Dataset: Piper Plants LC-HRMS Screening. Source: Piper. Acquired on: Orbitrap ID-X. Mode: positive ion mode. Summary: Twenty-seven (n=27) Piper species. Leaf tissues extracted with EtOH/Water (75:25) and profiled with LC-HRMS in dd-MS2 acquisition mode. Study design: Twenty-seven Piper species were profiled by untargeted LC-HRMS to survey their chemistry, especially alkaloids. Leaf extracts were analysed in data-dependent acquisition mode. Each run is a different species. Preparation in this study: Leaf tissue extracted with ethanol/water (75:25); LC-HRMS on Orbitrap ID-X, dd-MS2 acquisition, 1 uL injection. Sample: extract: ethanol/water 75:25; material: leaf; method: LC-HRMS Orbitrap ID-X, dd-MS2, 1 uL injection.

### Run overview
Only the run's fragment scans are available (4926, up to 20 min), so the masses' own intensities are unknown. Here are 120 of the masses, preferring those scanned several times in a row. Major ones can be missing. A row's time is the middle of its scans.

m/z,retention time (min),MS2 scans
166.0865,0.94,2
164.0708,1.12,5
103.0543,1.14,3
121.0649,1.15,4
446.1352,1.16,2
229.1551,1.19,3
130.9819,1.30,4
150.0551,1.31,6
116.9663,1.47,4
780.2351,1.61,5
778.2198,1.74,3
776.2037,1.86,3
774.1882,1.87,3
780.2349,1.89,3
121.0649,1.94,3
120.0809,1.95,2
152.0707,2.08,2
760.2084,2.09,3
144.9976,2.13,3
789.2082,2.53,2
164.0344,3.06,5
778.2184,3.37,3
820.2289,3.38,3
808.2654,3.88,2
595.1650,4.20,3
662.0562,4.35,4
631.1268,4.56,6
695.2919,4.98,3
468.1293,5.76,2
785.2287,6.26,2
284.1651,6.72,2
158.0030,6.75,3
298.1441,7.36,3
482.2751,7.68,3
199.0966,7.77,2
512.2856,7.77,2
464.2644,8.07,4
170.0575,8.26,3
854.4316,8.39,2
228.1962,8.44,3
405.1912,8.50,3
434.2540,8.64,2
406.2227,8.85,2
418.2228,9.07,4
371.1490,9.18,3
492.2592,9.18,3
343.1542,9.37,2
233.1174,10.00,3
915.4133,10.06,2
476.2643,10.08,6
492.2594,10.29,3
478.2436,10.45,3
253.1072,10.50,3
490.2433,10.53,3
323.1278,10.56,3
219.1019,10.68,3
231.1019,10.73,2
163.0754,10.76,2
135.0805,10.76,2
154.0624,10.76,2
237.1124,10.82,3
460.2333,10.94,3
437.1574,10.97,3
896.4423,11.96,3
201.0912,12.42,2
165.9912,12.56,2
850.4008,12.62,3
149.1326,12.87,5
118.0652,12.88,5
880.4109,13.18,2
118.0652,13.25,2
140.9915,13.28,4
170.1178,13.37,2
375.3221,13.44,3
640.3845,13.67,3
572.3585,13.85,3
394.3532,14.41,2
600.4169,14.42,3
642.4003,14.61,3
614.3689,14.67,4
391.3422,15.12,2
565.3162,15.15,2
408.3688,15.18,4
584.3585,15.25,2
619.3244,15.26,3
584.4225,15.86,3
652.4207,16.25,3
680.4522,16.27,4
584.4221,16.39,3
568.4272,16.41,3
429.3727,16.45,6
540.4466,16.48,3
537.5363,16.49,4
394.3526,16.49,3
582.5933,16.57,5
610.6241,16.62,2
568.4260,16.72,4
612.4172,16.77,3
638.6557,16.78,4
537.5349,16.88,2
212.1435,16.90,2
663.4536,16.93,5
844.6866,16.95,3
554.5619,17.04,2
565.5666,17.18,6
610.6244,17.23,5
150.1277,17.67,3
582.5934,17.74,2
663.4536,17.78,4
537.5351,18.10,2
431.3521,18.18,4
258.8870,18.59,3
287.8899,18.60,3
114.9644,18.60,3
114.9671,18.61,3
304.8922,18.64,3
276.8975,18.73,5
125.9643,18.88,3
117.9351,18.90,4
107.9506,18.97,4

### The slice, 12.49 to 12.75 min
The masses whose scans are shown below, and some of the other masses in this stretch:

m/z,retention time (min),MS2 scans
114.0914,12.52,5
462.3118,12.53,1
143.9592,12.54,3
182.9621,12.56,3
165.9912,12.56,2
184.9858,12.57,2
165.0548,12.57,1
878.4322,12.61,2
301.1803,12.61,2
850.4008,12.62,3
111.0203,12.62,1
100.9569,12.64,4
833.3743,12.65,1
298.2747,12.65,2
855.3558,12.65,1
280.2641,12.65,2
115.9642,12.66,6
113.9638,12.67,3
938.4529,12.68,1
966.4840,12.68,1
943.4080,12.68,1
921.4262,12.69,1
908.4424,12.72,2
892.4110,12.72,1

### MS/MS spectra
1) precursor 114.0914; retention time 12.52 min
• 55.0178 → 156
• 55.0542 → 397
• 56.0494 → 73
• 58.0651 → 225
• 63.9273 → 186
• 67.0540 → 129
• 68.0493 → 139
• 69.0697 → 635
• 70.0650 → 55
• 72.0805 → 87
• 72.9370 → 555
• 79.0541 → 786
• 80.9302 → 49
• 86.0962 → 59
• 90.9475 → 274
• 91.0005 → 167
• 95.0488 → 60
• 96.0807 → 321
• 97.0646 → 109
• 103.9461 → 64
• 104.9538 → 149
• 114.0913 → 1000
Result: Likely formula C6H11NO ([M+H]+, ion C6H12NO+).
Peaks:
- 55.0178 C3H3O+
- 55.0542 C4H7+
- 56.0494 C3H6N+
- 58.0651 C3H8N+
- 67.0540 C5H7+
- 68.0493 C4H6N+
- 69.0697 C5H9+
- 70.0650 C4H8N+
- 72.0805 C4H10N+
- 79.0541 C6H7+
- 86.0962 C5H12N+
- 96.0807 C6H10N+
- 97.0646 C6H9O+
- 114.0913 precursor
Structure candidates, most likely first:
- Caprolactam, OC1=NCCCCC1 as [M+H]+ (12%)
- Aminocaproic acid, NCCCCCC(=O)O as [M+H-H2O]+ (4%)
- Leucine, CC(C)CC(N)C(=O)O as [M+H-H2O]+ (4%)
- 3-iminohexan-2-one, CCCC(=N)C(C)=O as [M+H]+ (3%)
- not listed (77%)

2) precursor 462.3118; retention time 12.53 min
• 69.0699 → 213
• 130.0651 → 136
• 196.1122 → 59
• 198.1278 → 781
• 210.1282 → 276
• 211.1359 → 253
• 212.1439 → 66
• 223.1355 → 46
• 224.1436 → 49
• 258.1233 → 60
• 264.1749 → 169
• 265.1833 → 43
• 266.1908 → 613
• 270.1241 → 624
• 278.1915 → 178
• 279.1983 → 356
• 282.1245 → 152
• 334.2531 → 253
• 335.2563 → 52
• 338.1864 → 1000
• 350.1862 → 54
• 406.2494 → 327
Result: Level 3: C29H39N3O2 | [M+H]+ | echinulin or isomer | C=CC(C)(C)c1[nH]c2c(CC=C(C)C)cc(CC=C(C)C)cc2c1CC1NC(=O)C(C)NC1=O. Compound class: Organic acids and derivatives > Carboxylic acids and derivatives.
Peaks:
- 130.0651 C9H8N+
- 196.1122 C14H14N+
- 198.1278 C14H16N+
- 210.1282 C15H16N+
- 211.1359 C15H17N+•
- 212.1439 C15H18N+
- 224.1436 C16H18N+
- 264.1749 C19H22N+
- 266.1908 C19H24N+
- 270.1241 C15H16N3O2+
- 279.1983 C20H25N+•
- 334.2531 C24H32N+
- 338.1864 C20H24N3O2+
- 350.1862 C21H24N3O2+
- 406.2494 C25H32N3O2+

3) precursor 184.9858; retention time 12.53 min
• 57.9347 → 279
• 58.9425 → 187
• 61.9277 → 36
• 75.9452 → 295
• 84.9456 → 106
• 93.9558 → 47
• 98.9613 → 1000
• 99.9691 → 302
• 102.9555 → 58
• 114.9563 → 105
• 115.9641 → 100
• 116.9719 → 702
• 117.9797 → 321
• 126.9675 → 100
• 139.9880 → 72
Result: Likely inorganic or metal-containing ion.

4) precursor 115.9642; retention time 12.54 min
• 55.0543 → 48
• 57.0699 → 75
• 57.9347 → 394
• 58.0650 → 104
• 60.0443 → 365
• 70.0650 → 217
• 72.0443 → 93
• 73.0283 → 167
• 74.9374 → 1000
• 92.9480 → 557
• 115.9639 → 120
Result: Reads as nickel adduct ion (NiC2H4NO+).

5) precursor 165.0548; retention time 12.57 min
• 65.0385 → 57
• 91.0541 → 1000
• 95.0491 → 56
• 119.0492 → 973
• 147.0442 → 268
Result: The ion is C9H9O3+. Likely class: Cinnamic acids and derivatives.
Peaks:
- 65.0385 C5H5+
- 91.0541 C7H7+
- 95.0491 C6H7O+
- 119.0492 C8H7O+
- 147.0442 C9H7O2+

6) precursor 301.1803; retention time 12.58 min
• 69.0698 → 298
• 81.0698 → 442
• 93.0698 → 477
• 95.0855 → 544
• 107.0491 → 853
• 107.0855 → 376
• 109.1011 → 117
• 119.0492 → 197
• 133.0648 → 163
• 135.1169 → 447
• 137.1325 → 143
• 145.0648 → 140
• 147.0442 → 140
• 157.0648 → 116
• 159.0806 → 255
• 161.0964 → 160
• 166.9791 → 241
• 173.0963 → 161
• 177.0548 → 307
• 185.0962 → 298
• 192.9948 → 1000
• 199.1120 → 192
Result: Best ion formula, uncertain: C19H25O3+.
Peaks:
- 69.0698 C5H9+
- 81.0698 C6H9+
- 93.0698 C7H9+
- 95.0855 C7H11+
- 107.0491 C7H7O+
- 107.0855 C8H11+
- 109.1011 C8H13+
- 119.0492 C8H7O+
- 133.0648 C9H9O+
- 135.1169 C10H15+
- 137.1325 C10H17+
- 145.0648 C10H9O+
- 147.0442 C9H7O2+
- 157.0648 C11H9O+
- 159.0806 C11H11O+
- 161.0964 C11H13O+
- 173.0963 C12H13O+
- 177.0548 C10H9O3+
- 185.0962 C13H13O+
- 199.1120 C14H15O+

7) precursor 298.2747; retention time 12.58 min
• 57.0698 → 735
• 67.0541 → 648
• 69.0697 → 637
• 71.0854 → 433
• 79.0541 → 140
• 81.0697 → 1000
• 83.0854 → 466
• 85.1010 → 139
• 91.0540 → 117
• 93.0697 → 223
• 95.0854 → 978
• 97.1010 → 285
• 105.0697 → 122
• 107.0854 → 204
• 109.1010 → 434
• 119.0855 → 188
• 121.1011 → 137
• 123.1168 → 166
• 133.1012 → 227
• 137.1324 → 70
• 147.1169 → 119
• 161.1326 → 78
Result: The ion is C18H36NO2+.
Peaks:
- 57.0698 C4H9+
- 67.0541 C5H7+
- 69.0697 C5H9+
- 71.0854 C5H11+
- 79.0541 C6H7+
- 81.0697 C6H9+
- 83.0854 C6H11+
- 85.1010 C6H13+
- 91.0540 C7H7+
- 93.0697 C7H9+
- 95.0854 C7H11+
- 97.1010 C7H13+
- 105.0697 C8H9+
- 107.0854 C8H11+
- 109.1010 C8H13+
- 119.0855 C9H11+
- 121.1011 C9H13+
- 123.1168 C9H15+
- 133.1012 C10H13+
- 137.1324 C10H17+
- 147.1169 C11H15+
- 161.1326 C12H17+

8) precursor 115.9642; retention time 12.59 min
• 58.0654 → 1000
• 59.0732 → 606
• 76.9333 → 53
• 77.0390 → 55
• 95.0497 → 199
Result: Reads as nickel adduct ion (NiC2H4NO+). A better scan would help confirm this.

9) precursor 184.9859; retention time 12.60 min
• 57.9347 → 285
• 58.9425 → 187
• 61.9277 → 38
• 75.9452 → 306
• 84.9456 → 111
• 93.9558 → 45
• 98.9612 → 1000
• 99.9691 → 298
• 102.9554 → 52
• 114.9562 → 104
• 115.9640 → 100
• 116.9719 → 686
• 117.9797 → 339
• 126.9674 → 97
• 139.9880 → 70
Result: Likely inorganic or metal-containing ion.

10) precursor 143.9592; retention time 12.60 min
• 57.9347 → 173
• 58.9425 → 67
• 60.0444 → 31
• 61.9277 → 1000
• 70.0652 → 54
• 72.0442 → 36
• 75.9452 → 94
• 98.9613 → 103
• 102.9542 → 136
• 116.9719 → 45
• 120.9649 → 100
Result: Likely inorganic or metal-containing ion.

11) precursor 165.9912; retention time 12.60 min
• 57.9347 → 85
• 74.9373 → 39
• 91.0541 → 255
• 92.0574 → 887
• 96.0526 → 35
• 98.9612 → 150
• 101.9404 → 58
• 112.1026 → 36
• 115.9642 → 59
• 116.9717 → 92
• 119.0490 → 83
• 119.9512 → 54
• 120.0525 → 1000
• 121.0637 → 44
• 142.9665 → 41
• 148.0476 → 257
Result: Likely inorganic or metal-containing ion. A better scan would help confirm this.

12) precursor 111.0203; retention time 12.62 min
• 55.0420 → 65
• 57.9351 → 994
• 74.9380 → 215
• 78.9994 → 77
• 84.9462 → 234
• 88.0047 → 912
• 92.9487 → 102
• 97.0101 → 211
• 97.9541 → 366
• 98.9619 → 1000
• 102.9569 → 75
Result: Likely inorganic or metal-containing ion.

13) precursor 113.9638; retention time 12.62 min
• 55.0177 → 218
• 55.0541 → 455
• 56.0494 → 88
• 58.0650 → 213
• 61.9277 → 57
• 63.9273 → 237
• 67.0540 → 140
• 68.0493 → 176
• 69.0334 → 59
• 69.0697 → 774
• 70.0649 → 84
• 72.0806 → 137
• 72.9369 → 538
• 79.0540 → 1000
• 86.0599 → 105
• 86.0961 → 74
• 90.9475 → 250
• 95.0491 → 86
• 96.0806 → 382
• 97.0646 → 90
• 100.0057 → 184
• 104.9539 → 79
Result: No confident formula. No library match.

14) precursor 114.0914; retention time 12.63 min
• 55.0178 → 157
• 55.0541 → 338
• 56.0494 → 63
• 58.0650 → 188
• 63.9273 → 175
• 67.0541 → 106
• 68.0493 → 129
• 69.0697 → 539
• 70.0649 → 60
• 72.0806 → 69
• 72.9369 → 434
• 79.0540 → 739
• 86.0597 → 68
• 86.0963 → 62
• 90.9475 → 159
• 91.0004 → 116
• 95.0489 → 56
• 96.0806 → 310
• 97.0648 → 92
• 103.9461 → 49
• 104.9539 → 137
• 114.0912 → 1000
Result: Likely formula C6H11NO ([M+H]+, ion C6H12NO+).
Peaks:
- 55.0178 C3H3O+
- 55.0541 C4H7+
- 56.0494 C3H6N+
- 58.0650 C3H8N+
- 67.0541 C5H7+
- 68.0493 C4H6N+
- 69.0697 C5H9+
- 70.0649 C4H8N+
- 72.0806 C4H10N+
- 79.0540 C6H7+
- 86.0597 C4H8NO+
- 86.0963 C5H12N+
- 96.0806 C6H10N+
- 97.0648 C6H9O+
- 114.0912 precursor
Structure candidates, most likely first:
- Caprolactam, OC1=NCCCCC1 as [M+H]+ (12%)
- Aminocaproic acid, NCCCCCC(=O)O as [M+H-H2O]+ (4%)
- Leucine, CC(C)CC(N)C(=O)O as [M+H-H2O]+ (4%)
- 3-iminohexan-2-one, CCCC(=N)C(C)=O as [M+H]+ (3%)
- not listed (77%)

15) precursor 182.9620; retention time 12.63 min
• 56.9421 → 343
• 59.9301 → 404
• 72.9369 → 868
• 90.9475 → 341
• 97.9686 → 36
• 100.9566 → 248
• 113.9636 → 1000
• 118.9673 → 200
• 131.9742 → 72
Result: Likely inorganic or metal-containing ion.

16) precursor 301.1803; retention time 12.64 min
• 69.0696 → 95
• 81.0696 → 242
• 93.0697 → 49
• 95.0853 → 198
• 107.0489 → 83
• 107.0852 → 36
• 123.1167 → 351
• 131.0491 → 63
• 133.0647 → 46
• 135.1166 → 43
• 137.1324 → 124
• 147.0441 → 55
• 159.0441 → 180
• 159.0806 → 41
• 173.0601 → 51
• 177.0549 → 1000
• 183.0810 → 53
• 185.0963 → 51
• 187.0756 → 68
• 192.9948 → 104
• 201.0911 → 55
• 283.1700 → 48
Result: The ion is C19H25O3+.
Peaks:
- 69.0696 C5H9+
- 81.0696 C6H9+
- 93.0697 C7H9+
- 95.0853 C7H11+
- 107.0489 C7H7O+
- 123.1167 C9H15+
- 131.0491 C9H7O+
- 133.0647 C9H9O+
- 135.1166 C10H15+
- 137.1324 C10H17+
- 147.0441 C9H7O2+
- 159.0441 C10H7O2+
- 159.0806 C11H11O+
- 173.0601 C11H9O2+
- 177.0549 C10H9O3+
- 183.0810 C13H11O+
- 185.0963 C13H13O+
- 187.0756 C12H11O2+
- 201.0911 C13H13O2+
- 283.1700 C19H23O2+

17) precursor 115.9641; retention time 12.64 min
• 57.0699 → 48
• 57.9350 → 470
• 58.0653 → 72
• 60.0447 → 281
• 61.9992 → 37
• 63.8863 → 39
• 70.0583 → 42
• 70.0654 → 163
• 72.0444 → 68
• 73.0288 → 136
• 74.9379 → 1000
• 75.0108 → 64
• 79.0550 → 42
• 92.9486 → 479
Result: Reads as nickel adduct ion (NiC2H4NO+).

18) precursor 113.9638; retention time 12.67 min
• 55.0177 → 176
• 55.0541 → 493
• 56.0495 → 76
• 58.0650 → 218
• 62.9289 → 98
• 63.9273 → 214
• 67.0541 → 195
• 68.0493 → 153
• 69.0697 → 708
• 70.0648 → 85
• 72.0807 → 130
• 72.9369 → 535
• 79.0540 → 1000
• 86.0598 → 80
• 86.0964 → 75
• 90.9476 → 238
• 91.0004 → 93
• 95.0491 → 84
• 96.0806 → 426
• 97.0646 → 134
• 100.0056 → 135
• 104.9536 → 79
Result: No confident formula. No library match.

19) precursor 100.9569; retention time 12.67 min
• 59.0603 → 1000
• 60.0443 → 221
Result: No confident formula. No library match.

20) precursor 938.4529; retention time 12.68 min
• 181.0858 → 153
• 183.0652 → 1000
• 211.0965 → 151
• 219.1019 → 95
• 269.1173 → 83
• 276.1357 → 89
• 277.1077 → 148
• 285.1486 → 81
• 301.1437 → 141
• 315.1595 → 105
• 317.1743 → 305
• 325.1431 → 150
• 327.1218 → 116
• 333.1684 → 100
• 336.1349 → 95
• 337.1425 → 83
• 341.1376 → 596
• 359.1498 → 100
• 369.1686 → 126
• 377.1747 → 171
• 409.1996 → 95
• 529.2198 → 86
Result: No confident formula. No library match.

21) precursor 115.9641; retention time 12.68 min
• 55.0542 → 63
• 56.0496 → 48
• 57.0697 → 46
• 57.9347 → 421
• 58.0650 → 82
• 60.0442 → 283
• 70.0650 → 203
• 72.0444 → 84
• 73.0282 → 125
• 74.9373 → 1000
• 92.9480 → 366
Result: Reads as nickel adduct ion (NiC2H4NO+).

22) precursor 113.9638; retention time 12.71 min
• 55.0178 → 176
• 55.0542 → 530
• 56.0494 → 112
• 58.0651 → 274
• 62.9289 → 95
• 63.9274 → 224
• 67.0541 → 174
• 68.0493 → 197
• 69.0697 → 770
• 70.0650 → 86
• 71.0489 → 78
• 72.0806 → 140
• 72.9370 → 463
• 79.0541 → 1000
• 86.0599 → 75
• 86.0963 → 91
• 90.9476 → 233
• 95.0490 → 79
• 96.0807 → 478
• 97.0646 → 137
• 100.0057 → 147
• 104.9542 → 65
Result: No confident formula. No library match.

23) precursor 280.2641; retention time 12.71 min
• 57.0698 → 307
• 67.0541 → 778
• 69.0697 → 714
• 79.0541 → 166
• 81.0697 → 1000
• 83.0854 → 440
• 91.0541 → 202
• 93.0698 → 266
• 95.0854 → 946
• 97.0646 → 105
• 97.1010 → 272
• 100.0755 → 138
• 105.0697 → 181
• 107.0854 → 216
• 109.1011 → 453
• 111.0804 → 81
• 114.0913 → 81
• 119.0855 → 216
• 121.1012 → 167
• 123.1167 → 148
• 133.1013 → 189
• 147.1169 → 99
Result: The ion is C18H34NO+. Likely class: Fatty Acyls.
Peaks:
- 57.0698 C4H9+
- 67.0541 C5H7+
- 69.0697 C5H9+
- 79.0541 C6H7+
- 81.0697 C6H9+
- 83.0854 C6H11+
- 91.0541 C7H7+
- 93.0698 C7H9+
- 95.0854 C7H11+
- 97.0646 C6H9O+
- 97.1010 C7H13+
- 100.0755 C5H10NO+
- 105.0697 C8H9+
- 107.0854 C8H11+
- 109.1011 C8H13+
- 111.0804 C7H11O+
- 114.0913 C6H12NO+
- 119.0855 C9H11+
- 121.1012 C9H13+
- 123.1167 C9H15+
- 133.1013 C10H13+
- 147.1169 C11H15+

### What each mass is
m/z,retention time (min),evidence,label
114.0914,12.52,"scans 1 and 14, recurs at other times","probably C6H11NO [M+H]+ (perhaps background, or a peak's tail)"
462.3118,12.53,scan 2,"tentatively echinulin or an isomer, C29H39N3O2 [M+H]+"
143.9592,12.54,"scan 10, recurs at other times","probably an inorganic or metal-containing ion (perhaps background, or a peak's tail)"
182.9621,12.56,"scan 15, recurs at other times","probably an inorganic or metal-containing ion (perhaps background, or a peak's tail)"
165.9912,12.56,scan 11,probably an inorganic or metal-containing ion
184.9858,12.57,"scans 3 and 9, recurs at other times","probably an inorganic or metal-containing ion (perhaps background, or a peak's tail)"
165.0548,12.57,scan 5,C9H9O3+
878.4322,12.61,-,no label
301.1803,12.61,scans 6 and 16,tentatively C19H25O3+
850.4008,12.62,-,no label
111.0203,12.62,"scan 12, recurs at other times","probably an inorganic or metal-containing ion (perhaps background, or a peak's tail)"
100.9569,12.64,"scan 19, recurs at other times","no label (perhaps background, or a peak's tail)"
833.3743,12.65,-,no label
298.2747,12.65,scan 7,C18H36NO2+
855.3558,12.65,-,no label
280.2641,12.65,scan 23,C18H34NO+
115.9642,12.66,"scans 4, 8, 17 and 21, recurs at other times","probably a nickel adduct ion (perhaps background, or a peak's tail)"
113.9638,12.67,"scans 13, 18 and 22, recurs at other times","no label (perhaps background, or a peak's tail)"
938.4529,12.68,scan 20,no label
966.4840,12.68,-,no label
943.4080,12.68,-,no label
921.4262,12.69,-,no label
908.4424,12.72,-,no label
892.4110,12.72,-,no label